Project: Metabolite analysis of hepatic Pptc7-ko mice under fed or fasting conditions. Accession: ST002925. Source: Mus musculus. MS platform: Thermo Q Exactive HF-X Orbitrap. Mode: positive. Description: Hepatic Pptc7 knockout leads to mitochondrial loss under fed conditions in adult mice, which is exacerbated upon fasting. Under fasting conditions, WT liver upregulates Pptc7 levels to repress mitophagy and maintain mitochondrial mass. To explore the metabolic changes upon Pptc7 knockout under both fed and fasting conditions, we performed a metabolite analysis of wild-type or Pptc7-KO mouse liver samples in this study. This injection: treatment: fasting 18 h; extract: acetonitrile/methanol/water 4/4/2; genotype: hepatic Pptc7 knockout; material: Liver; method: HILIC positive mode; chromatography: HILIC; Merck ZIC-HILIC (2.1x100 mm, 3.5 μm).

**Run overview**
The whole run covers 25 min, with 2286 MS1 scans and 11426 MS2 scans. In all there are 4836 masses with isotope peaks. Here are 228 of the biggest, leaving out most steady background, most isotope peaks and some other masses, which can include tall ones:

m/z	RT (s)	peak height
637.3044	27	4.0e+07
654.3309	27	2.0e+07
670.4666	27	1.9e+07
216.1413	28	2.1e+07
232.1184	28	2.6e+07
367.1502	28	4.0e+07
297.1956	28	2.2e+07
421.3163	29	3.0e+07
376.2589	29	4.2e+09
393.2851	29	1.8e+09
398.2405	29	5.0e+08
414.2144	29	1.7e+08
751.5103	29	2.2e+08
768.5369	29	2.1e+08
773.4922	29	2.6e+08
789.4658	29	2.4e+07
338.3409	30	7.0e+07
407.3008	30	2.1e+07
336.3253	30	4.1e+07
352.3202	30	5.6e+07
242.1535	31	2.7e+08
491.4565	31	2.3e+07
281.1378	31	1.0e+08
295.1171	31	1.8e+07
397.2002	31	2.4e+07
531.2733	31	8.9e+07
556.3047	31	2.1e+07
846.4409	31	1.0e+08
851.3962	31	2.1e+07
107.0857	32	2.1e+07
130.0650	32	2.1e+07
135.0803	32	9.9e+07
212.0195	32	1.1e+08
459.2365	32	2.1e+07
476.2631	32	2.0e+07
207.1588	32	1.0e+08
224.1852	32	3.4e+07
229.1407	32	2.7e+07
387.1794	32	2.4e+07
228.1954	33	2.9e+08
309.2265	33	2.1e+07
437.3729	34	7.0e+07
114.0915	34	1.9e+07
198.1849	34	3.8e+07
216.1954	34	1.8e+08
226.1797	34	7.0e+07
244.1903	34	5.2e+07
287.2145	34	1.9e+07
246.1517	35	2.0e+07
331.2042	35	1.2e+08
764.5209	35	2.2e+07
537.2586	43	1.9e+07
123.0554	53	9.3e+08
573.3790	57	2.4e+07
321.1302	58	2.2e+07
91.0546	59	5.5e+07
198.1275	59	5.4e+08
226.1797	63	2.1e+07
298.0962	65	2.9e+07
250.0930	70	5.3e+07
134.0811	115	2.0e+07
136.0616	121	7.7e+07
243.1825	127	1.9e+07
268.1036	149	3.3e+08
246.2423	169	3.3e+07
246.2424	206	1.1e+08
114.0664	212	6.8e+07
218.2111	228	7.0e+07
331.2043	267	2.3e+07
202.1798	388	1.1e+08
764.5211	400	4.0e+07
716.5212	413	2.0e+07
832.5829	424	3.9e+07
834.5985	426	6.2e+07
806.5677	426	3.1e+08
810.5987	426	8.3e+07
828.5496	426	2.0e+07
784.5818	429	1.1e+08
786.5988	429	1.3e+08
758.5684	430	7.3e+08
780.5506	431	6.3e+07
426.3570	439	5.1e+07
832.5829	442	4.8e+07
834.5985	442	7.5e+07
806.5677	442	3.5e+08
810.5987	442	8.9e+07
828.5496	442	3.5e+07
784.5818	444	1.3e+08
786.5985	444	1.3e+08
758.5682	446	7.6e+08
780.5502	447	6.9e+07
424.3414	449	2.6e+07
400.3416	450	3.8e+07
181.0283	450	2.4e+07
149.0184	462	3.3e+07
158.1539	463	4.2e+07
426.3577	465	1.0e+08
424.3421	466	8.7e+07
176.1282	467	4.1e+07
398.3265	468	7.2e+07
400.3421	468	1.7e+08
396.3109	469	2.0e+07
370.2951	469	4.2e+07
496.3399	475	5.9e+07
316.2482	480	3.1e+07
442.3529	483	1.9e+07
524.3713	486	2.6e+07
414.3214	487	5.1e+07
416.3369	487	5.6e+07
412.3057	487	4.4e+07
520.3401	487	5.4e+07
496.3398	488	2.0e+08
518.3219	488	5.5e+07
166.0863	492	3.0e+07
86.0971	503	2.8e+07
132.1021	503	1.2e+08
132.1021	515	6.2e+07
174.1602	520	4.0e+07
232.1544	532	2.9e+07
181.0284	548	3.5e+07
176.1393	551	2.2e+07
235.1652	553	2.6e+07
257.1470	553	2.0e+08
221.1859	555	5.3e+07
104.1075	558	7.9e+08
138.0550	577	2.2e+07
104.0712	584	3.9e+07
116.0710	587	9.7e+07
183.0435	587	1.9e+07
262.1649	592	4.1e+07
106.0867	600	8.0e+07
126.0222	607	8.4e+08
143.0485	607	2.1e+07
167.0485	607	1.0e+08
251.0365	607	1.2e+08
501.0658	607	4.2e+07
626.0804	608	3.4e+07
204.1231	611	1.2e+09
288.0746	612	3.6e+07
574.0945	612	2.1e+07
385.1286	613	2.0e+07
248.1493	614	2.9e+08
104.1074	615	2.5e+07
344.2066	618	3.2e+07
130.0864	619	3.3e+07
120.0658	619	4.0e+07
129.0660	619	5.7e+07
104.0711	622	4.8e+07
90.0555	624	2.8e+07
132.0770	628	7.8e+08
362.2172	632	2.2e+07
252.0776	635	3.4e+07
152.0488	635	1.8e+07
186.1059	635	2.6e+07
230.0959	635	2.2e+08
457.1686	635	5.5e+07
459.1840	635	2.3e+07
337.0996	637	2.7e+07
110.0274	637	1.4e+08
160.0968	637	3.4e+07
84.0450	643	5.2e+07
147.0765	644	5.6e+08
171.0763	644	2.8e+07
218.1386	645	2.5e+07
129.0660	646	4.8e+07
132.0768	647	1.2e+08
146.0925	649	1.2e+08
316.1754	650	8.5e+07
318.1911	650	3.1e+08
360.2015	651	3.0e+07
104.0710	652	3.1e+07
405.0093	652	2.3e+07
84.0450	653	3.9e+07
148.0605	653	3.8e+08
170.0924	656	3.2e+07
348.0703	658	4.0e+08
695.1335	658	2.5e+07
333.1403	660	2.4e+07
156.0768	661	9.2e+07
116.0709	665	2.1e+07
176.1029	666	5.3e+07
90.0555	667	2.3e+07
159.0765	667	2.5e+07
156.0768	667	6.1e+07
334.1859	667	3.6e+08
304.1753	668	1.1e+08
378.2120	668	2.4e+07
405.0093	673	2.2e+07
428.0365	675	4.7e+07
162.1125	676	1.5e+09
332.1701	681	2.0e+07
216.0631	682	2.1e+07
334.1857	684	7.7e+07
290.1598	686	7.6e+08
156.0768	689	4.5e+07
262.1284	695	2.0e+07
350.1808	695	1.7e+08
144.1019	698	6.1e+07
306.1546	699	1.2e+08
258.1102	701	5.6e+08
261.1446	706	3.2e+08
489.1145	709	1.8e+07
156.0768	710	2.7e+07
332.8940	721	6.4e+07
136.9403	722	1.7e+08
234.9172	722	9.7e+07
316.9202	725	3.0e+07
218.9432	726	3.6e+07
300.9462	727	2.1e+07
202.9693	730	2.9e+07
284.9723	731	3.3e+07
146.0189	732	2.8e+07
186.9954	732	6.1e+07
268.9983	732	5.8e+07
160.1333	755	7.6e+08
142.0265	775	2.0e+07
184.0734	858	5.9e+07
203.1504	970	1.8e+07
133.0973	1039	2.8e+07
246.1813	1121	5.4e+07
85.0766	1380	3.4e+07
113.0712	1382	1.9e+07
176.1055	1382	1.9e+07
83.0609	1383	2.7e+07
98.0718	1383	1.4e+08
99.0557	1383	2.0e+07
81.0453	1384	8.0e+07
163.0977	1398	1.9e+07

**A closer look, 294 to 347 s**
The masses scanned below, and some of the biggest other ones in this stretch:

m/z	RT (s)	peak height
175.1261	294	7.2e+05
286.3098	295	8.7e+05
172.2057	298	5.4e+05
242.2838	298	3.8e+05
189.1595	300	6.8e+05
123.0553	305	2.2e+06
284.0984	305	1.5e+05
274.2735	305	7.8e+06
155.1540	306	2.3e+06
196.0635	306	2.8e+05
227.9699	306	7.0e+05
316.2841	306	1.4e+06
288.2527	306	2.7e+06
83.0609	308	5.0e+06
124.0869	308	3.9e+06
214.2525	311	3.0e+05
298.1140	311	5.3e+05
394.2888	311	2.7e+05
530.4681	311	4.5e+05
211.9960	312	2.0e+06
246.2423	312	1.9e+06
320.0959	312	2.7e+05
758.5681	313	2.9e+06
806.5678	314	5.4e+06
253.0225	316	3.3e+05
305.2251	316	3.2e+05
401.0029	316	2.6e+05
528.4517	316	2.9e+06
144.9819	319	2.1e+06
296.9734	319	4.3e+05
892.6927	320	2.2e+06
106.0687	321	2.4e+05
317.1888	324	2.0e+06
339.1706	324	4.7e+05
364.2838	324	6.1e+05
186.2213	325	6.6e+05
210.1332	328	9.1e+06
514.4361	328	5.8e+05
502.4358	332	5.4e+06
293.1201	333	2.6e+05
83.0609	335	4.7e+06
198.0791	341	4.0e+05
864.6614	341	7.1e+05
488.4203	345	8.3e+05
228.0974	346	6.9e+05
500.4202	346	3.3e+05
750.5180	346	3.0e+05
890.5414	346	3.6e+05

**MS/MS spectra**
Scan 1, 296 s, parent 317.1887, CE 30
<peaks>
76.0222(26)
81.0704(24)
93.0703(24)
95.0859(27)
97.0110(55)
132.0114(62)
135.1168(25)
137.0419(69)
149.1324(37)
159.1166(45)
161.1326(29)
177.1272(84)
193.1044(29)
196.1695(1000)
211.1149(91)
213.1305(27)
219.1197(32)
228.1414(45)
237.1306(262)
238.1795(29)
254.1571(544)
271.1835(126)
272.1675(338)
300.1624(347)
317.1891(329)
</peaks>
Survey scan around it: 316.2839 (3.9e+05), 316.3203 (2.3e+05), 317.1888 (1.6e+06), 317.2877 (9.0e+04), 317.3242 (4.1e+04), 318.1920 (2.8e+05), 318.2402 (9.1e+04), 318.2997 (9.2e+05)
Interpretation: Likely formula C15H28N2O3S ([M+H]+, ion C15H29N2O3S+).

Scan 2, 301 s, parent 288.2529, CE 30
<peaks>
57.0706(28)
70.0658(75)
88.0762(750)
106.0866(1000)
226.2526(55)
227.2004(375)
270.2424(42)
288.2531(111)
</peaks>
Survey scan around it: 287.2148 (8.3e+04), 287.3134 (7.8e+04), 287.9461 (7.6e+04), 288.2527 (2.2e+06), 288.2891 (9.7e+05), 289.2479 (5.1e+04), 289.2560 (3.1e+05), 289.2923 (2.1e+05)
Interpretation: Putatively Lauryl diethanolamide (C16H33NO3, [M+H]+): CCCCCCCCCCCC(=O)N(CCO)CCO Chain, branch and double-bond positions are not determined.

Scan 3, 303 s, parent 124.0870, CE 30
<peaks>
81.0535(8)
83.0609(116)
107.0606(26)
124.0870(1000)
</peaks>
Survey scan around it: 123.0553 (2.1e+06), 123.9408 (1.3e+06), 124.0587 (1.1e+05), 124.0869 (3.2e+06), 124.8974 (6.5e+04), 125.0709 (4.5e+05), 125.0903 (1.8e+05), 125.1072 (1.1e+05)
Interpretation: Fragments: 107.0606 C6H7N2+, 83.0609 C4H7N2+. Ion formula C6H10N3+; adduct and structure open.

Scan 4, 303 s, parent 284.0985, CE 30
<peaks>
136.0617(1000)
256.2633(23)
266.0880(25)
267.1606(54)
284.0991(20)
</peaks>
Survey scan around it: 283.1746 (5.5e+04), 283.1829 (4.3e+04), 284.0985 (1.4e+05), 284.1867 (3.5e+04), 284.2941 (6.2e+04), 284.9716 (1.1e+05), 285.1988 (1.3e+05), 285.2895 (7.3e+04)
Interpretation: Likely formula C10H13N5O5 ([M+H]+, ion C10H14N5O5+). Likely class: Purine nucleosides.

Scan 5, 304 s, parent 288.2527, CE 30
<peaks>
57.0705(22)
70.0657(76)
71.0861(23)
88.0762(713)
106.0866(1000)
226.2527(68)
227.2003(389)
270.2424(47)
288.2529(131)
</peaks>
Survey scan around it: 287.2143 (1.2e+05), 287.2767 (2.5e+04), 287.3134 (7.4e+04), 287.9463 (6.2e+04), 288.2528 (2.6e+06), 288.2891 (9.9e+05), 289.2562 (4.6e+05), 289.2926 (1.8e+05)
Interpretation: Putatively Lauryl diethanolamide (C16H33NO3, [M+H]+): CCCCCCCCCCCC(=O)N(CCO)CCO Branching and double-bond position are not determined by this spectrum.

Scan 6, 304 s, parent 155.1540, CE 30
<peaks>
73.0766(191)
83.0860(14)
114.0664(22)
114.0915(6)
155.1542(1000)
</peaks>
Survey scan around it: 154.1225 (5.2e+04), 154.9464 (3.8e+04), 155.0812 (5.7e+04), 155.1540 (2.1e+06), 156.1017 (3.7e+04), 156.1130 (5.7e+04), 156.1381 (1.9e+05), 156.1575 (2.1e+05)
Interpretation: Ion formula C9H19N2+; adduct and structure open.
Ranked candidates for C9H18N2 [M+H]+:
N'-cyclohexyl-N,N-dimethylmethanimidamide, CN(C)C=NC1CCCCC1: 0.14
N'-cyclohexylpropanimidamide, CCC(N)=NC1CCCCC1: 0.11
N-cyclohexyl-N-methylethanimidamide, CC(=N)N(C)C1CCCCC1: 0.03
none of these: 0.72

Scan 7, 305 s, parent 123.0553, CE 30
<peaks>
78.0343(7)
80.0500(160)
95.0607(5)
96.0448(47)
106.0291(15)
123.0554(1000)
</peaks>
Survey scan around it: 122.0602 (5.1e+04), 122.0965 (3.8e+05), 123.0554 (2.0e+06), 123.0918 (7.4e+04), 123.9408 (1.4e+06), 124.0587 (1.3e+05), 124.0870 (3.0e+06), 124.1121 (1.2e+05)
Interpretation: Ion formula C6H7N2O+; adduct and structure open.

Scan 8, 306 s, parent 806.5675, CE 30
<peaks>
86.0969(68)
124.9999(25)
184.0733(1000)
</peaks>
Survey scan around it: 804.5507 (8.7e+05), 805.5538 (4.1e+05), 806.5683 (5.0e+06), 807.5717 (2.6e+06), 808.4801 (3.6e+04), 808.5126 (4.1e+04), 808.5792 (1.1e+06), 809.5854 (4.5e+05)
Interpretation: phosphatidylcholine; PC 38:6; C46H80NO8P; [M+H]+. Only the total of carbons and double bonds is known.

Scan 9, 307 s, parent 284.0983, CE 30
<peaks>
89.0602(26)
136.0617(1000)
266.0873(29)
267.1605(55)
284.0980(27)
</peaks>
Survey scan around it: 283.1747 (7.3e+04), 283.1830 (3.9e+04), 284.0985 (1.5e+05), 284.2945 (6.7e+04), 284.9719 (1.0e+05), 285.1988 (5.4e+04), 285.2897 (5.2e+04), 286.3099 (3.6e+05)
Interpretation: Likely formula C10H13N5O5 ([M+H]+, ion C10H14N5O5+).

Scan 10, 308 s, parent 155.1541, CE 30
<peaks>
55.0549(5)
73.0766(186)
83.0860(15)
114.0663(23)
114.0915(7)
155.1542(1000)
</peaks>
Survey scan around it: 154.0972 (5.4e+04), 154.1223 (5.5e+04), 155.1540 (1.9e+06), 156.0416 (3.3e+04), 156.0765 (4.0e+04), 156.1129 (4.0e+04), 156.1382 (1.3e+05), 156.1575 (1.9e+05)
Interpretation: Peaks explained: 83.0860 C6H11+, 73.0766 C3H9N2+. Ion formula C9H19N2+; adduct and structure open.

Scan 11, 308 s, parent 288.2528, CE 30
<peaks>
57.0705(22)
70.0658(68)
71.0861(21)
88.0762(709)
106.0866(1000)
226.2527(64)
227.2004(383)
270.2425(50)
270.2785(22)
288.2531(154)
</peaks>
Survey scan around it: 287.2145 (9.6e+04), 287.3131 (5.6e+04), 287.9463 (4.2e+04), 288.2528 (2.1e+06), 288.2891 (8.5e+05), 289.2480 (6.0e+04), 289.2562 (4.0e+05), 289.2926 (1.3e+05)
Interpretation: [M+H]+ of Lauryl diethanolamide (C16H33NO3); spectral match. C(=O)(CCCCCCCCCCC)N(CCO)CCO Branching and double-bond position are not determined by this spectrum.

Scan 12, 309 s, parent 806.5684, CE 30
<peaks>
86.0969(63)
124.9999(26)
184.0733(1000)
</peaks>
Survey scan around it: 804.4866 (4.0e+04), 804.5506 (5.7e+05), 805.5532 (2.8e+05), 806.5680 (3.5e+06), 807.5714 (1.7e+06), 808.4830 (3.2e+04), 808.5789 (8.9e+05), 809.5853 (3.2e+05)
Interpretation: Lipid PC 38:6 (C46H80NO8P, [M+H]+); chains and positions are not fixed.

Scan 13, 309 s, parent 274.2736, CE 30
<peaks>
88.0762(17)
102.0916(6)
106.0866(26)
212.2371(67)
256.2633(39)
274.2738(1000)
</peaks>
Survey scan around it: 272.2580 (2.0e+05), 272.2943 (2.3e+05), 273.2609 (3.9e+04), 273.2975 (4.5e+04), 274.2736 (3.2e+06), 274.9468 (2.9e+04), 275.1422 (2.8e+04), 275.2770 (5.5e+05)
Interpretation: Fragments: 256.2633 C16H34NO+, 212.2371 C14H30N+, 106.0866 C4H12NO2+, 88.0762 C4H10NO+. Ion formula C16H36NO2+; adduct and structure open.
Ranked candidates for C16H32O2 [M+NH4]+:
Palmitic acid, CCCCCCCCCCCCCCCC(=O)O: 0.20
none of these: 0.80

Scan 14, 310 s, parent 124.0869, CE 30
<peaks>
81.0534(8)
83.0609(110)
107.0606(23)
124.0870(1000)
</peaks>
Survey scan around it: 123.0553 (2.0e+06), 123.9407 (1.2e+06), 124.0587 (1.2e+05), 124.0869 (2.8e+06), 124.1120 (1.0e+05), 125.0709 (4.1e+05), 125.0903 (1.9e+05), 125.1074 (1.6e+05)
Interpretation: Ion formula C6H10N3+; adduct and structure open.

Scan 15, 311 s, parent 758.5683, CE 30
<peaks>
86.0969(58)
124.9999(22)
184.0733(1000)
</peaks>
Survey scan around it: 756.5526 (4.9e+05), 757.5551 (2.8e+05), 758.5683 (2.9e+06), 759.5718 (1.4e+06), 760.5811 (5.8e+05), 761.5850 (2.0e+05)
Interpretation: Lipid PC 34:2 (C42H80NO8P, [M+H]+); chains and positions are not fixed.

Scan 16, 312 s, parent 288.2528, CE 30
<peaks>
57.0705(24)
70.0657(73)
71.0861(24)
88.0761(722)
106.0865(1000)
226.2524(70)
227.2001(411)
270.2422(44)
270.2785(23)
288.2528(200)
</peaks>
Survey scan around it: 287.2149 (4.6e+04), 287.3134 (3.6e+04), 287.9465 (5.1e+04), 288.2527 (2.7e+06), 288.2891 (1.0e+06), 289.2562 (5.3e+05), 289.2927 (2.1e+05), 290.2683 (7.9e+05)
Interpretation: Fragments: 227.2001 C14H27O2+, 106.0865 C4H12NO2+, 88.0761 C4H10NO+. Putatively Lauryl diethanolamide (C16H33NO3, [M+H]+): CCCCCCCCCCCC(=O)N(CCO)CCO Chain isomers are possible.

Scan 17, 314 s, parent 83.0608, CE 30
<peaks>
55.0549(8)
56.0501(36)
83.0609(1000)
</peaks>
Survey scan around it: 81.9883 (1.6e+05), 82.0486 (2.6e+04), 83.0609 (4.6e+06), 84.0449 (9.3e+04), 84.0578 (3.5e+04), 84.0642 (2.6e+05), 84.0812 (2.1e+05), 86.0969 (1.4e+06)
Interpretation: Ion formula C4H7N2+; adduct and structure open. May be an in-source fragment.

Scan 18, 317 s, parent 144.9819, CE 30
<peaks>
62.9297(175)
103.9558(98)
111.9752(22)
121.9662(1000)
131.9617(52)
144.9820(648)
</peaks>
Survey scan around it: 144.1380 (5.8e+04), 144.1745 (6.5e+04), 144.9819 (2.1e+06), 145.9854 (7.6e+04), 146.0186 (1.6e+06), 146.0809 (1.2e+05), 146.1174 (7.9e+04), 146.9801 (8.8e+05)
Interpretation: Likely inorganic or metal-containing ion.

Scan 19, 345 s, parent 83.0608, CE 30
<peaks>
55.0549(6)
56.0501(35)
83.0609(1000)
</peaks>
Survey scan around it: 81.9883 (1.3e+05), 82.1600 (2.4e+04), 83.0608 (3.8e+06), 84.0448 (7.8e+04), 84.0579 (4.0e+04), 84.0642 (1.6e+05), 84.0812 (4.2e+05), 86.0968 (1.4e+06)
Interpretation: Ion formula C4H7N2+; adduct and structure open. May be an in-source fragment.

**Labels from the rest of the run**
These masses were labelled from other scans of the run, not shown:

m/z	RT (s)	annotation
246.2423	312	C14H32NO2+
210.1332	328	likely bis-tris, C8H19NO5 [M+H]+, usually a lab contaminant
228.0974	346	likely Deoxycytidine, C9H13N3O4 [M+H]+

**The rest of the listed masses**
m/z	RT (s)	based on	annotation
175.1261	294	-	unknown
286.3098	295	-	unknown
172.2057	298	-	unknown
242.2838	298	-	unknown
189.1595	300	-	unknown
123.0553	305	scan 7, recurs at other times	C6H7N2O+ (perhaps background, or a peak's tail)
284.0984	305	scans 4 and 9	probably C10H13N5O5 [M+H]+
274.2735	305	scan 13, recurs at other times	C16H36NO2+ (perhaps background, or a peak's tail)
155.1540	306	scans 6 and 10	C9H19N2+
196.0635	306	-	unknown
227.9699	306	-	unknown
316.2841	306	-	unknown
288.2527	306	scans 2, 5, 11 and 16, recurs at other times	putatively Lauryl diethanolamide or an isomer, C16H33NO3 [M+H]+, usually a lab contaminant (perhaps background, or a peak's tail)
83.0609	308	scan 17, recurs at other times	probably C4H7N2+ (perhaps background, or a peak's tail)
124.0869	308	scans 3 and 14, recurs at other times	C6H10N3+ (perhaps background, or a peak's tail)
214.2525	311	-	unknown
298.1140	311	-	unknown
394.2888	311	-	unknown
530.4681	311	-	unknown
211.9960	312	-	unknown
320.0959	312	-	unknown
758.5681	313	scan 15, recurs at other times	PC 34:2, C42H80NO8P [M+H]+ (perhaps background, or a peak's tail)
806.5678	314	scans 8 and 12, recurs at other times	PC 38:6, C46H80NO8P [M+H]+ (perhaps background, or a peak's tail)
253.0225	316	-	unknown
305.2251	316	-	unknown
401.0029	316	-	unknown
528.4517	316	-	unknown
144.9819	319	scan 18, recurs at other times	probably an inorganic or metal-containing ion (perhaps background, or a peak's tail)
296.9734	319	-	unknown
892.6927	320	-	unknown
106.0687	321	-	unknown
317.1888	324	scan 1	probably C15H28N2O3S [M+H]+
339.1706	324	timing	probably [M+Na]+ of the molecule that gives 317.1888 (C15H28N2O3S)
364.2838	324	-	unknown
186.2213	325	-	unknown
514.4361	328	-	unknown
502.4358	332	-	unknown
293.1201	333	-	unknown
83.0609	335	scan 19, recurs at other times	probably C4H7N2+ (perhaps background, or a peak's tail)
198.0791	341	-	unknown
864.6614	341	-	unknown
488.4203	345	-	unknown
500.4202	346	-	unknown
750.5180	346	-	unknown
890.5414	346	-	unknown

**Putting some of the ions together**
- At 324 s, 2 masses probably come from one molecule, C15H28N2O3S: 317.1888 [M+H]+ and 339.1706 [M+Na]+.